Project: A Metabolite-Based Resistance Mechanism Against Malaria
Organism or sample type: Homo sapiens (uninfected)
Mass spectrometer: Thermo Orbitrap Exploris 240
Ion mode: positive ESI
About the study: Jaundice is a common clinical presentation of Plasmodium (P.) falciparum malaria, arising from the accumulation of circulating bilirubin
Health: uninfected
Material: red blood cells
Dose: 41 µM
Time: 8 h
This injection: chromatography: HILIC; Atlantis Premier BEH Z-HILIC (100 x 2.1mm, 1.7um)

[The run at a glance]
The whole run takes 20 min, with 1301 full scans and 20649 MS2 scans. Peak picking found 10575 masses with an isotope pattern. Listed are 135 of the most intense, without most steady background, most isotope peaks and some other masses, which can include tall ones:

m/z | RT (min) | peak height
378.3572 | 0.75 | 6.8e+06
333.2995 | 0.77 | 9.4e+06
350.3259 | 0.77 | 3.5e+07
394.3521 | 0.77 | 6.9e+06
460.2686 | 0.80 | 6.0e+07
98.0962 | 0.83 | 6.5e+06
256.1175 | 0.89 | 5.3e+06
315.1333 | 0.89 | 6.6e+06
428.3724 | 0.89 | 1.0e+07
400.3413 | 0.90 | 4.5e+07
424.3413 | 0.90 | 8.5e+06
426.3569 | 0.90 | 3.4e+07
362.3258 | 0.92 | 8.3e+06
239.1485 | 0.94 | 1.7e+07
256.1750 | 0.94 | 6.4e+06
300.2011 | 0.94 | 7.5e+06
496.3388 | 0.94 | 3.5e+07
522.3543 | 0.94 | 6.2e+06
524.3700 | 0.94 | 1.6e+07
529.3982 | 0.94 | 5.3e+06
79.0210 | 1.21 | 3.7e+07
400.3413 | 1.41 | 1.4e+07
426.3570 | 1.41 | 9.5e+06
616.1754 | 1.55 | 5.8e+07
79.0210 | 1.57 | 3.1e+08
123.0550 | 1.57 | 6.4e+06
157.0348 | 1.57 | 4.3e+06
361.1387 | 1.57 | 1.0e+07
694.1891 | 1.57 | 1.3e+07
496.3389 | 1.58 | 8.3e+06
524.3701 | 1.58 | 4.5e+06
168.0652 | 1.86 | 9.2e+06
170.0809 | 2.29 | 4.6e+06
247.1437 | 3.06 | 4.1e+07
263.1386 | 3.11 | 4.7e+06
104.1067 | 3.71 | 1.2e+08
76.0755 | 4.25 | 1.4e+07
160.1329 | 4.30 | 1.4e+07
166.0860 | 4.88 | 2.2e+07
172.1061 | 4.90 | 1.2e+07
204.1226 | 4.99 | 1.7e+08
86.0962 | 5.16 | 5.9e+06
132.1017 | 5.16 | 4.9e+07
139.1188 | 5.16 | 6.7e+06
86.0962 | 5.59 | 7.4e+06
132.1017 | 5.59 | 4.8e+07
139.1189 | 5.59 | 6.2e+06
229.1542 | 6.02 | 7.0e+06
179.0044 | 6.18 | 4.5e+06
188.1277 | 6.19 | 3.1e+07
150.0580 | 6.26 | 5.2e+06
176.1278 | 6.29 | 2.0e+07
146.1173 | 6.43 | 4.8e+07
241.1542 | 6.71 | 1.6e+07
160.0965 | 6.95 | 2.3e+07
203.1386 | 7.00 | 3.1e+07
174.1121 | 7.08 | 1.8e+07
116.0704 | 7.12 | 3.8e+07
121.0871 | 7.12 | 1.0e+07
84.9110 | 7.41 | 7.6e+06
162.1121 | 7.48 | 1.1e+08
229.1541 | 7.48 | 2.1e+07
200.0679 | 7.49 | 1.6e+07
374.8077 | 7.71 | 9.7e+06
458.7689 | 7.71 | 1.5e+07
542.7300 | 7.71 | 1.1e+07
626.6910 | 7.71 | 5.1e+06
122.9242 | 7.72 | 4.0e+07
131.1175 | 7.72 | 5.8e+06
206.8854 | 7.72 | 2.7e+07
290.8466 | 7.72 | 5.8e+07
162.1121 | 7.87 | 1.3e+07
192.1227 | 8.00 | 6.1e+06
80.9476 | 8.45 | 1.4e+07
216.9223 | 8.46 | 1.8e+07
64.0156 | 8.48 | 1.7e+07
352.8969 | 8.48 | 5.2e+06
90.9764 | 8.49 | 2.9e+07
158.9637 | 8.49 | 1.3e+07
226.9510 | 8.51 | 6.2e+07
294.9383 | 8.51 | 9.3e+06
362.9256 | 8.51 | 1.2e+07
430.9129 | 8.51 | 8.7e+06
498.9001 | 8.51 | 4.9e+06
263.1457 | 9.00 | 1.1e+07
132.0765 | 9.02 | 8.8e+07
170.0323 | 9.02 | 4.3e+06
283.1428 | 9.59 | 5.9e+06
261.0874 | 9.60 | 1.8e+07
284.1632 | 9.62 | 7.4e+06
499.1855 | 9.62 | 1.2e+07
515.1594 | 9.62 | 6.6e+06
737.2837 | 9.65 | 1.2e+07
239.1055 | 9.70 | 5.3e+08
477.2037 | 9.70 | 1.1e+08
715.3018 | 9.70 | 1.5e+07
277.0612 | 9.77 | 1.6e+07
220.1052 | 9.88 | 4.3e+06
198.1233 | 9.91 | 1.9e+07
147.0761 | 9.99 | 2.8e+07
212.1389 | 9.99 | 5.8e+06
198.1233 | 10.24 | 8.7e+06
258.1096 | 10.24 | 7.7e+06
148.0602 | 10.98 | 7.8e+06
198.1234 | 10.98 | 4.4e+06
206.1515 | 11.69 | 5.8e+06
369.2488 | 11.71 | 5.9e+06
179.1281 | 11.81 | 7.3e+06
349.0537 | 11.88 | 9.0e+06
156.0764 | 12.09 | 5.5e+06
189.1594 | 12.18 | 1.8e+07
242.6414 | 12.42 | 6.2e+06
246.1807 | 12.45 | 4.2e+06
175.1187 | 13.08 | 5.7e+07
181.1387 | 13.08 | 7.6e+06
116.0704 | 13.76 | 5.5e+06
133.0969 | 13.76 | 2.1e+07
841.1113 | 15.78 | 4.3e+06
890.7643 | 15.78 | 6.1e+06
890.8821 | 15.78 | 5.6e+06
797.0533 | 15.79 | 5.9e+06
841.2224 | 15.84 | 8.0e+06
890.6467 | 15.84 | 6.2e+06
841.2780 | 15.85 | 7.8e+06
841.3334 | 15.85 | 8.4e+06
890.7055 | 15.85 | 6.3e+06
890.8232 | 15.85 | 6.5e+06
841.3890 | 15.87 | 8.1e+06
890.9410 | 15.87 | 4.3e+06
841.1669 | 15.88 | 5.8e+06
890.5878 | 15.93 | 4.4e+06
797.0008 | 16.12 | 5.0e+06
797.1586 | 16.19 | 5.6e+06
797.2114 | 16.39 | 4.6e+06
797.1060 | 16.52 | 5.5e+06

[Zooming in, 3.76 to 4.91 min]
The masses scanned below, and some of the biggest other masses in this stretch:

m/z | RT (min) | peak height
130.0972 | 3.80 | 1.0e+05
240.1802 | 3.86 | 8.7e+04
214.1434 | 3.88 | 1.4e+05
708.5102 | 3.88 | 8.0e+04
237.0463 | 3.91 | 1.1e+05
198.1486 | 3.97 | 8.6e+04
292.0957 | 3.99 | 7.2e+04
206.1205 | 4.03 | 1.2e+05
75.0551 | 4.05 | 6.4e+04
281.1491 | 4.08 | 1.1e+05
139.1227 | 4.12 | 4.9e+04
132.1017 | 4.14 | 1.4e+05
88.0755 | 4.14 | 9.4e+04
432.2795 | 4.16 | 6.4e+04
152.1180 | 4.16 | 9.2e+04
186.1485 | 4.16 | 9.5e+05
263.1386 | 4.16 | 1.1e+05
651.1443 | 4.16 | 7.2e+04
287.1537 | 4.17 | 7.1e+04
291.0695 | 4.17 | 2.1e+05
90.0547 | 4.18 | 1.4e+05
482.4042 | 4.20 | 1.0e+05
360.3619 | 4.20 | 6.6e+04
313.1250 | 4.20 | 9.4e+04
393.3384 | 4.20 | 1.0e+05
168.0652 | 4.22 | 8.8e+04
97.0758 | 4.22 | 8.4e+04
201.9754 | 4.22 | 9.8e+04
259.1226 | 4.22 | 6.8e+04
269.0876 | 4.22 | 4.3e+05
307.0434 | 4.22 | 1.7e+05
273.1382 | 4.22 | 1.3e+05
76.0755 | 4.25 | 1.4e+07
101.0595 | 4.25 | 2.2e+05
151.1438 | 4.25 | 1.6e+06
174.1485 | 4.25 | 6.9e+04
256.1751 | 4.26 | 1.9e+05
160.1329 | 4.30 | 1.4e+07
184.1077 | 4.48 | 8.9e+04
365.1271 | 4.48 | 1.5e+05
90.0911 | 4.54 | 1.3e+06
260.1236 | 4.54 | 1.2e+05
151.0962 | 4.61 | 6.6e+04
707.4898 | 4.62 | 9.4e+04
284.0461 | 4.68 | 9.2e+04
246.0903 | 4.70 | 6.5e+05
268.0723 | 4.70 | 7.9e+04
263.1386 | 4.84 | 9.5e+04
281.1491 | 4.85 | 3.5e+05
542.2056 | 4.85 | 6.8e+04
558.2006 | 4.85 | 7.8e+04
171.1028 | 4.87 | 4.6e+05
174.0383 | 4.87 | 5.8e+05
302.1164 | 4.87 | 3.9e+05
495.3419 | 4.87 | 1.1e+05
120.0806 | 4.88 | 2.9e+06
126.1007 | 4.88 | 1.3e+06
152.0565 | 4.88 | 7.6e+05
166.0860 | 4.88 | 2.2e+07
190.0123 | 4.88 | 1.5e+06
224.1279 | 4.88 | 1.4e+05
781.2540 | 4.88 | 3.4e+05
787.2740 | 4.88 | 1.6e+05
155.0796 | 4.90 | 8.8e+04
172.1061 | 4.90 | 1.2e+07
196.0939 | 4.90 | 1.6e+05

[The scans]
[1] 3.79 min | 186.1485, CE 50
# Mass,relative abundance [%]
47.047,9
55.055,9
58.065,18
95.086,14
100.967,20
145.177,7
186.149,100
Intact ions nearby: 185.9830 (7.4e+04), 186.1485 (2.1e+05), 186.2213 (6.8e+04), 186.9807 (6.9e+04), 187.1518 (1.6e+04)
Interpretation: Ion C10H20NO2+, likely [M+H]+ of C10H19NO2; structure open. Confidence 0.73.
Fragment ions:
- 55.055 C4H7+
- 58.065 C3H8N+
- 95.086 C7H11+ (C3H9NO2 lost)
- 186.149 precursor

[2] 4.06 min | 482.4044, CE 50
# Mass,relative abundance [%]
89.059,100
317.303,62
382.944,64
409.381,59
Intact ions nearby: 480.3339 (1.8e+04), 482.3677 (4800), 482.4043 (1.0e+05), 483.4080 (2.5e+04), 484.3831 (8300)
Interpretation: Best ion formula, uncertain: C25H56NO7+. This scan alone may not settle the call.

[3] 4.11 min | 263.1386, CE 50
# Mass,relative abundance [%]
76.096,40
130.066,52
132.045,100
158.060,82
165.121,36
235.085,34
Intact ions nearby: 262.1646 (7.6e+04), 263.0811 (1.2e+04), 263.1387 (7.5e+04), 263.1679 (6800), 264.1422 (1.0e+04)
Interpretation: Best ion formula, uncertain: C14H19N2O3+. Confidence 0.77.
Fragment ions:
- 130.066 C9H8N+
- 132.045 C8H6NO+
- 158.060 C10H8NO+

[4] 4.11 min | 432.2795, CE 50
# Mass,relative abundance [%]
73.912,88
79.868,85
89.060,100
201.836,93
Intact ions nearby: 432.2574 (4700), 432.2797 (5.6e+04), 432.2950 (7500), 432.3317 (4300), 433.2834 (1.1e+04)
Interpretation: Best ion formula, uncertain: C18H42NO10+. This scan alone may not settle the call. Some main peaks are unassigned, so the spectrum may be mixed.

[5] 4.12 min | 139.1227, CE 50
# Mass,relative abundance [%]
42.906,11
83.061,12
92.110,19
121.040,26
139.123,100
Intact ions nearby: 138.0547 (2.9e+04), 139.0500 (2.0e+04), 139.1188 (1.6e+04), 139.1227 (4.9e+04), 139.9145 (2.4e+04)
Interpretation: Composition C8H15N2+; not identified further.

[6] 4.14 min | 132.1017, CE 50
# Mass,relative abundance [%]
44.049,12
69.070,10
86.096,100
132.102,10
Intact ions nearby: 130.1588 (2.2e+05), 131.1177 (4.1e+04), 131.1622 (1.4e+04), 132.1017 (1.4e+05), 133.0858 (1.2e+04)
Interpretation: [M+H]+ of C6H13NO2; probably Leucine, CC(C)CC(N)C(=O)O or a near isomer. Confidence 0.82. Class: Carboxylic acids and derivatives.
Fragment ions:
- 44.049 C2H6N+ (C4H8O2 lost)
- 69.070 C5H9+ (CH5NO2 lost)
- 86.096 C5H12N+ (CH2O2 lost)
- 132.102 precursor

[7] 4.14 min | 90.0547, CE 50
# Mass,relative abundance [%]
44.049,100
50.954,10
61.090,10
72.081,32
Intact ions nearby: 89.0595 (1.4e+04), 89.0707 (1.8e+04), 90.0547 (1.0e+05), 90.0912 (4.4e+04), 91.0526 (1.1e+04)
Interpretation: Ion C3H8NO2+, likely [M+H]+ of C3H7NO2; structure open. Confidence 0.84.
Structure candidates for C3H7NO2 [M+H]+, most likely first:
- 0.34 Sarcosine, CNCC(=O)O
- 0.66 none of these
Fragment ions:
- 44.049 C2H6N+ (CH2O2 lost)

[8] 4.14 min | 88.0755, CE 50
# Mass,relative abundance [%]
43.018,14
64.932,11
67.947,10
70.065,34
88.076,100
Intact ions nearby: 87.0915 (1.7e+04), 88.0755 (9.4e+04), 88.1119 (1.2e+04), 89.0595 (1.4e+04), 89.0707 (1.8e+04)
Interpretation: Ion C4H10NO+, likely [M+H]+ of C4H9NO; structure open. Confidence 0.86.
Structure candidates for C4H9NO [M+H]+, most likely first:
- 0.32 2-(1-Aziridinyl)ethanol, OCCN1CC1
- 0.05 3-aminobut-3-en-2-ol, C=C(N)C(C)O
- 0.04 (1-methylaziridin-2-yl)methanol, CN1CC1CO
- 0.59 none of these
Fragment ions:
- 43.018 C2H3O+ (C2H7N lost)
- 70.065 C4H8N+ (H2O lost)
- 88.076 precursor

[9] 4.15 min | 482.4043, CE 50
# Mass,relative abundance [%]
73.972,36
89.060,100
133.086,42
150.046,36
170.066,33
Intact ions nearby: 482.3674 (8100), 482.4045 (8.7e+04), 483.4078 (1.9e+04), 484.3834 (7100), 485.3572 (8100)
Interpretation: Best ion formula, uncertain: C25H56NO7+. This scan alone may not settle the call. Confidence 0.87.
Fragment ions:
- 170.066 C4H12NO6+

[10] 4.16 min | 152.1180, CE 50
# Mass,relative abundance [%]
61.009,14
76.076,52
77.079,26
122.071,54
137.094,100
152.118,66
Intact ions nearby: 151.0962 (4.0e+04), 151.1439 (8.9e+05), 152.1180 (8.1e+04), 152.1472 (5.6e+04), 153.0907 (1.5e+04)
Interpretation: Ion C8H14N3+, likely [M+H]+ of C8H13N3; structure open. Confidence 0.76.
Fragment ions:
- 122.071 C6H8N3+ (C2H6 lost)
- 137.094 C7H11N3+•
- 152.118 precursor

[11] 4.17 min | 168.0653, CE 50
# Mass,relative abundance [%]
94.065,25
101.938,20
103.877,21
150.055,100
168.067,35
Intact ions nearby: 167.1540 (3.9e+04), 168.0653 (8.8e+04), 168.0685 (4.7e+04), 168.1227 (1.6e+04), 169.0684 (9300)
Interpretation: Ion C8H10NO3+, likely [M+H]+ of C8H9NO3; structure open. Confidence 0.94.
Structure candidates for C8H9NO3 [M+H]+, most likely first:
- 0.37 2-Amino-3-methoxybenzoic acid, COc1cccc(C(=O)O)c1N
- 0.06 Pyridoxal, Cc1ncc(CO)c(C=O)c1O
- 0.04 8-hydroxy-3-oxo-6,7-dihydro-5H-pyrrolizine-2-carbaldehyde, O=CC1=CC2(O)CCCN2C1=O
- 0.53 none of these
Fragment ions:
- 94.065 C6H8N+ (C2H2O3 lost)
- 150.055 C8H8NO2+ (H2O lost)
- 168.067 precursor

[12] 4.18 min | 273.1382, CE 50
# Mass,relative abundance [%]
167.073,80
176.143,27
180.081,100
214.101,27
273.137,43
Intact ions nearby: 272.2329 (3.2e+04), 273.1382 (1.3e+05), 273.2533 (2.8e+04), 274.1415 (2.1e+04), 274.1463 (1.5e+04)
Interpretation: Best ion formula, uncertain: C19H17N2+. Confidence 0.51.
Structure candidates for C19H16N2 [M+H]+, most likely first:
- 0.25 N,N'-diphenylbenzenecarboximidamide, c1ccc(N=C(Nc2ccccc2)c2ccccc2)cc1
- 0.75 none of these
Fragment ions:
- 167.073 C12H9N+•
- 180.081 C13H10N+ (C6H7N lost)
- 273.137 precursor

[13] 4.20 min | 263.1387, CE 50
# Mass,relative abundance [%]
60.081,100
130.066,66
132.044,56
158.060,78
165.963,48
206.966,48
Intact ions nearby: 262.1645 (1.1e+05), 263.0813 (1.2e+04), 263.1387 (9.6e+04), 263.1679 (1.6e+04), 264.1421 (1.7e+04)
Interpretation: Best ion formula, uncertain: C14H19N2O3+. This scan alone may not settle the call. Confidence 0.72.
Fragment ions:
- 60.081 C3H10N+
- 130.066 C9H8N+
- 132.044 C8H6NO+
- 158.060 C10H8NO+

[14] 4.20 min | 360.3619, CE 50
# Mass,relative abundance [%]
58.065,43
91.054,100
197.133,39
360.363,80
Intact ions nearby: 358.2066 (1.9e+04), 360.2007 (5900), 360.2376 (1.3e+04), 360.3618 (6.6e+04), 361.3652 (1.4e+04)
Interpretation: [M]+ of C25H46N; probably Cetalkonium, CCCCCCCCCCCCCCCC[N+](C)(C)Cc1ccccc1 or a near isomer. Confidence 0.76. Class: Benzene and substituted derivatives.
Fragment ions:
- 58.065 C3H8N+
- 91.054 C7H7+
- 360.363 precursor

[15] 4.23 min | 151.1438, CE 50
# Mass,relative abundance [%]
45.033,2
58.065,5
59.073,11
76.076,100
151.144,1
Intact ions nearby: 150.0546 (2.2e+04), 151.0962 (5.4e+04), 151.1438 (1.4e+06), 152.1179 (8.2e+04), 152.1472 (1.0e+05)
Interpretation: Composition C6H19N2O2+; not identified further. Confidence 1.00. Class: Organonitrogen compounds.
Fragment ions:
- 58.065 C3H8N+
- 76.076 C3H10NO+ (C3H9NO lost)
- 151.144 precursor

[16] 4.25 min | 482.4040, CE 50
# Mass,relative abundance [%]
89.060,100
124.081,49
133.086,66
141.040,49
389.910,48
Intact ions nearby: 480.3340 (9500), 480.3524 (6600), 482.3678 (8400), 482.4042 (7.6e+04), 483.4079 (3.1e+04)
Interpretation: Ion C25H56NO7+, likely [M+NH4]+ of C25H52O7; structure open. This scan alone may not settle the call. Confidence 0.83.
Structure candidates for C25H52O7 [M+NH4]+, most likely first:
- 0.23 CCCCCCCCCCCCCOCCOCCOCCOCCOCCOCCO
- 0.04 CC(C)CCCCCCCCCCOCCOCCOCCOCCOCCOCCO
- 0.73 none of these
Fragment ions:
- 141.040 C3H9O6+

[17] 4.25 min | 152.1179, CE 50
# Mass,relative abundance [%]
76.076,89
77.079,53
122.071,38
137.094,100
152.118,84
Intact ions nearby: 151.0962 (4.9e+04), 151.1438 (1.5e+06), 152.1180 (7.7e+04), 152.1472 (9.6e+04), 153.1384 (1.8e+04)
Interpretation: Ion C8H14N3+, likely [M+H]+ of C8H13N3; structure open. The spectrum may be mixed.

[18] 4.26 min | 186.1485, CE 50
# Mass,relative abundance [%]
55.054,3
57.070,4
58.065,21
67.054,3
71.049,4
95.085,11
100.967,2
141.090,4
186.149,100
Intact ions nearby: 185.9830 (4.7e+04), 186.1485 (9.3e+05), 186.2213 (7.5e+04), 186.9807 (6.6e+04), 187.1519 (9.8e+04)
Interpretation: Ion C10H20NO2+, likely [M+H]+ of C10H19NO2; structure open. Confidence 0.95.
Fragment ions:
- 55.054 C4H7+
- 57.070 C4H9+
- 58.065 C3H8N+
- 67.054 C5H7+
- 71.049 C4H7O+
- 95.085 C7H11+ (C3H9NO2 lost)
- 141.090 C8H13O2+ (C2H7N lost)
- 186.149 precursor

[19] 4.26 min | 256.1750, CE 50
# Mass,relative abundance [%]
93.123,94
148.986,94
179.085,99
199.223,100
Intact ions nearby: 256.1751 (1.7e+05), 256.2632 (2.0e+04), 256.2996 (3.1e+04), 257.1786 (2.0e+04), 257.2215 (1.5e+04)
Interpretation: Composition C10H26NO6+; not identified further. Another ion of the same compound would help confirm this. Some main peaks are unassigned, so the spectrum may be mixed.

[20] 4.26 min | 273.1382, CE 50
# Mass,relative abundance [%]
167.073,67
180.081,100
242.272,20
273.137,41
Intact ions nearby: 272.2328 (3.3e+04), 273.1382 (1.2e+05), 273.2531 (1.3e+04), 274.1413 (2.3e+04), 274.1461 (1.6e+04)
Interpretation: Best ion formula, uncertain: C19H17N2+. Confidence 0.83.
Structure candidates for C19H16N2 [M+H]+, most likely first:
- 0.28 N,N'-diphenylbenzenecarboximidamide, c1ccc(N=C(Nc2ccccc2)c2ccccc2)cc1
- 0.06 N-(benzhydrylideneamino)aniline, c1ccc(NN=C(c2ccccc2)c2ccccc2)cc1
- 0.03 1,3-diphenyl-2H-benzimidazole, c1ccc(N2CN(c3ccccc3)c3ccccc32)cc1
- 0.63 none of these
Fragment ions:
- 167.073 C12H9N+•
- 180.081 C13H10N+ (C6H7N lost)
- 273.137 precursor

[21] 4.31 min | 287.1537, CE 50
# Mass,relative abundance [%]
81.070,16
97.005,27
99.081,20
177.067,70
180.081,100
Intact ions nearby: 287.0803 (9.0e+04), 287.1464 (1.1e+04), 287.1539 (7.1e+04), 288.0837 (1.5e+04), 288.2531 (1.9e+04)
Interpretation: Low-mass fragments fit 99.081 C6H11O+, 81.070 C6H9+. The spectrum may be mixed.

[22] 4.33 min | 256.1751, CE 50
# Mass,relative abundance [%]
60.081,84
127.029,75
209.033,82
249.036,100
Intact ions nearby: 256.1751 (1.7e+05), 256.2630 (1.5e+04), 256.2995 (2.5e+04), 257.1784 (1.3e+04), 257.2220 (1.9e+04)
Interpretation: Best ion formula, uncertain: C10H26NO6+. Another ion of the same compound would help confirm this. Some main peaks are unassigned, so the spectrum may be mixed.

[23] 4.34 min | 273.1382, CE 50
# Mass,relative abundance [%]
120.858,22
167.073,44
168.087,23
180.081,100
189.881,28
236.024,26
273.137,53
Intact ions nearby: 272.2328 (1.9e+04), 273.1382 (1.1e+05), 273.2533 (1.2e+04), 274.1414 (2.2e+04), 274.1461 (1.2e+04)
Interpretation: Composition C19H17N2+; not identified further. This scan alone may not settle the call. Confidence 0.97.
Structure candidates for C19H16N2 [M+H]+, most likely first:
- 0.07 9-(2-pyridin-2-ylethyl)carbazole, c1ccc(CCn2c3ccccc3c3ccccc32)nc1
- 0.05 9-(2-pyridin-4-ylethyl)carbazole, c1ccc2c(c1)c1ccccc1n2CCc1ccncc1
- 0.88 none of these
Fragment ions:
- 167.073 C12H9N+•
- 180.081 C13H10N+ (C6H7N lost)
- 273.137 precursor

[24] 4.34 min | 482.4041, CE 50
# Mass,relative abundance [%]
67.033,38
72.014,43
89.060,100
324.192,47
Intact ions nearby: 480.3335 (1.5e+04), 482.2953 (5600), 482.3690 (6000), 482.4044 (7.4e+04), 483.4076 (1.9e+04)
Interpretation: Best ion formula, uncertain: C25H56NO7+. This scan alone may not settle the call. Some main peaks are unassigned, so the spectrum may be mixed.

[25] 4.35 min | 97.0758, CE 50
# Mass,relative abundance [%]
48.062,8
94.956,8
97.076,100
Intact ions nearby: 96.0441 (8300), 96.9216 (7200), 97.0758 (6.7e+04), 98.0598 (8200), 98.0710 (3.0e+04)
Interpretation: Composition C5H9N2+; not identified further. This scan alone may not settle the call.

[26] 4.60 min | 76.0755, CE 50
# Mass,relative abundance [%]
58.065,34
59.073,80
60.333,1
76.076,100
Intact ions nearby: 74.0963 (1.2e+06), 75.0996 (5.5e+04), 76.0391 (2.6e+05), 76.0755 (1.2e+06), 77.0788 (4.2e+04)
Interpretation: Best structure, with high confidence: Trimethylamine N-oxide, C[N+](C)(C)[O-] (C3H9NO, [M+H]+). Confidence 0.90. Class: Organonitrogen compounds.
Structure candidates for C3H9NO [M+H]+, most likely first:
- 0.90 Trimethylamine N-oxide, C[N+](C)(C)[O-]
- 0.10 none of these
Fragment ions:
- 58.065 C3H8N+ (H2O lost)
- 76.076 precursor

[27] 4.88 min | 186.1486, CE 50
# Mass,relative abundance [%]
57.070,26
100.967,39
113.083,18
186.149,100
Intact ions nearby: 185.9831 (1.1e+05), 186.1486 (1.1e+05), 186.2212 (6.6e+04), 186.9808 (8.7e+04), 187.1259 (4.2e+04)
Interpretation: Ion C10H20NO2+, likely [M+H]+ of C10H19NO2; structure open. Confidence 0.87. The spectrum may be mixed.
Fragment ions:
- 57.070 C4H9+
- 186.149 precursor

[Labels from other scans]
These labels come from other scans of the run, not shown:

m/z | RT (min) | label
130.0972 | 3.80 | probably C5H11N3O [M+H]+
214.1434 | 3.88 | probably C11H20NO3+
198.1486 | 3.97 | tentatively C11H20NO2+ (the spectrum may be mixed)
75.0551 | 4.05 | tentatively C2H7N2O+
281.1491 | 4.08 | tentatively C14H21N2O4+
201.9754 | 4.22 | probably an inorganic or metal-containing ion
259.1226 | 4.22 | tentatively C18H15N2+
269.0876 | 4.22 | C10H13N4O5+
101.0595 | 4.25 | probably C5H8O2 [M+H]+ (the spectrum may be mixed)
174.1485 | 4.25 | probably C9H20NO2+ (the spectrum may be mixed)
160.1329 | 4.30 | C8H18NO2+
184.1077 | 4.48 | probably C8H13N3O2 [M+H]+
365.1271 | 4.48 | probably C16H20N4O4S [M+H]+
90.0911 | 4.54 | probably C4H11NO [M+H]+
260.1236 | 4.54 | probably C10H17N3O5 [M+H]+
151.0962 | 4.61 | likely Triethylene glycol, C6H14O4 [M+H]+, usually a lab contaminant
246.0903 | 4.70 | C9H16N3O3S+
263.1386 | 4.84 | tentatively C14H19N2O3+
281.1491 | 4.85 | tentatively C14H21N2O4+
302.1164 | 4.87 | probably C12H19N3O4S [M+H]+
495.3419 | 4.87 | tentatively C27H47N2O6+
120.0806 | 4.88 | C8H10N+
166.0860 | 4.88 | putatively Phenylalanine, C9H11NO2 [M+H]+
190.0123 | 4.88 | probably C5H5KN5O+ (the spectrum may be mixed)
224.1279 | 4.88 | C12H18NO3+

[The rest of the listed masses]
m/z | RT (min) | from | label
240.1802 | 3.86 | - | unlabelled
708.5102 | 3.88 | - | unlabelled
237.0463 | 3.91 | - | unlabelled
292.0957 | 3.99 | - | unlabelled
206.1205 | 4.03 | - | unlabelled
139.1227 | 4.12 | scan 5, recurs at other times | probably C8H15N2+ (perhaps background, or a peak's tail)
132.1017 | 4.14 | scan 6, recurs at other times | likely Leucine or an isomer, C6H13NO2 [M+H]+ (perhaps background, or a peak's tail)
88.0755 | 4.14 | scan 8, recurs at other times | probably C4H9NO [M+H]+ (perhaps background, or a peak's tail)
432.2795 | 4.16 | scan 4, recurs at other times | tentatively C18H42NO10+ (the spectrum may be mixed) (perhaps background, or a peak's tail)
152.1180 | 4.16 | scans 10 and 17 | probably C8H13N3 [M+H]+
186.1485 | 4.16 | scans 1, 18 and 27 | probably C10H19NO2 [M+H]+
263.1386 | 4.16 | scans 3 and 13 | tentatively C14H19N2O3+
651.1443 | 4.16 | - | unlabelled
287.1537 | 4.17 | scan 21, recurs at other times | unlabelled (perhaps background, or a peak's tail)
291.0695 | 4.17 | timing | probably [M+Na]+ of the molecule that gives 269.0876 (C10H12N4O5)
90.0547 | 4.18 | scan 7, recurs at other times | probably C3H7NO2 [M+H]+ (perhaps background, or a peak's tail)
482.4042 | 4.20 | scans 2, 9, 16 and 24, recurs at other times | probably C25H52O7 [M+NH4]+ (perhaps background, or a peak's tail)
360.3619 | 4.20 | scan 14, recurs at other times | likely Cetalkonium or an isomer, C25H46N [M]+, usually a lab contaminant (perhaps background, or a peak's tail)
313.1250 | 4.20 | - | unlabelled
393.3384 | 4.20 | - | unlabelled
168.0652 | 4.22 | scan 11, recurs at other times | probably C8H9NO3 [M+H]+ (perhaps background, or a peak's tail)
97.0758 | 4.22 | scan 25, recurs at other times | probably C5H9N2+ (perhaps background, or a peak's tail)
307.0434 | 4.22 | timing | probably [M+K]+ of the molecule that gives 269.0876 (C10H12N4O5)
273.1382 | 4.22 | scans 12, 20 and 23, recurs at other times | tentatively C19H17N2+ (perhaps background, or a peak's tail)
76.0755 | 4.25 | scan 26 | Trimethylamine N-oxide, C3H9NO [M+H]+
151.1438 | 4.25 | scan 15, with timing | probably [2M+H]+ of the molecule that gives 76.0755 (Trimethylamine N-oxide)
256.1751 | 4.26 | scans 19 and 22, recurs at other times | probably C10H26NO6+ (the spectrum may be mixed) (perhaps background, or a peak's tail)
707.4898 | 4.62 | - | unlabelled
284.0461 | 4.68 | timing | probably [M+K]+ of the molecule that gives 246.0903 (C9H15N3O3S)
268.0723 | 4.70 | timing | probably [M+Na]+ of the molecule that gives 246.0903 (C9H15N3O3S)
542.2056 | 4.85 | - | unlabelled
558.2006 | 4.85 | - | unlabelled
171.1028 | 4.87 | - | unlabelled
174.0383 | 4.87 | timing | probably [M+Na]+ of the molecule that gives 190.0123 (C5H5N5O)
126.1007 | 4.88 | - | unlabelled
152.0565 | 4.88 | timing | probably [M+H]+ of the molecule that gives 190.0123 (C5H5N5O)
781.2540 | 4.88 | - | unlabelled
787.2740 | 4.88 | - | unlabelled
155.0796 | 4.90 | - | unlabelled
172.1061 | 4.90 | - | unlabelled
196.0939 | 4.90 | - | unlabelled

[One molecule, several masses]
- At 4.22 min, 3 masses probably come from one molecule, C10H12N4O5: 269.0876 [M+H]+, 291.0695 [M+Na]+ and 307.0434 [M+K]+.
- At 4.25 min, 2 masses probably come from one molecule, Trimethylamine N-oxide (C3H9NO): 76.0755 [M+H]+ and 151.1438 [2M+H]+.
- At 4.70 min, 3 masses probably come from one molecule, C9H15N3O3S: 246.0903 [M+H]+, 268.0723 [M+Na]+ and 284.0461 [M+K]+.
- At 4.88 min, 3 masses probably come from one molecule, C5H5N5O: 190.0123 [M+K]+, 152.0565 [M+H]+ and 174.0383 [M+Na]+.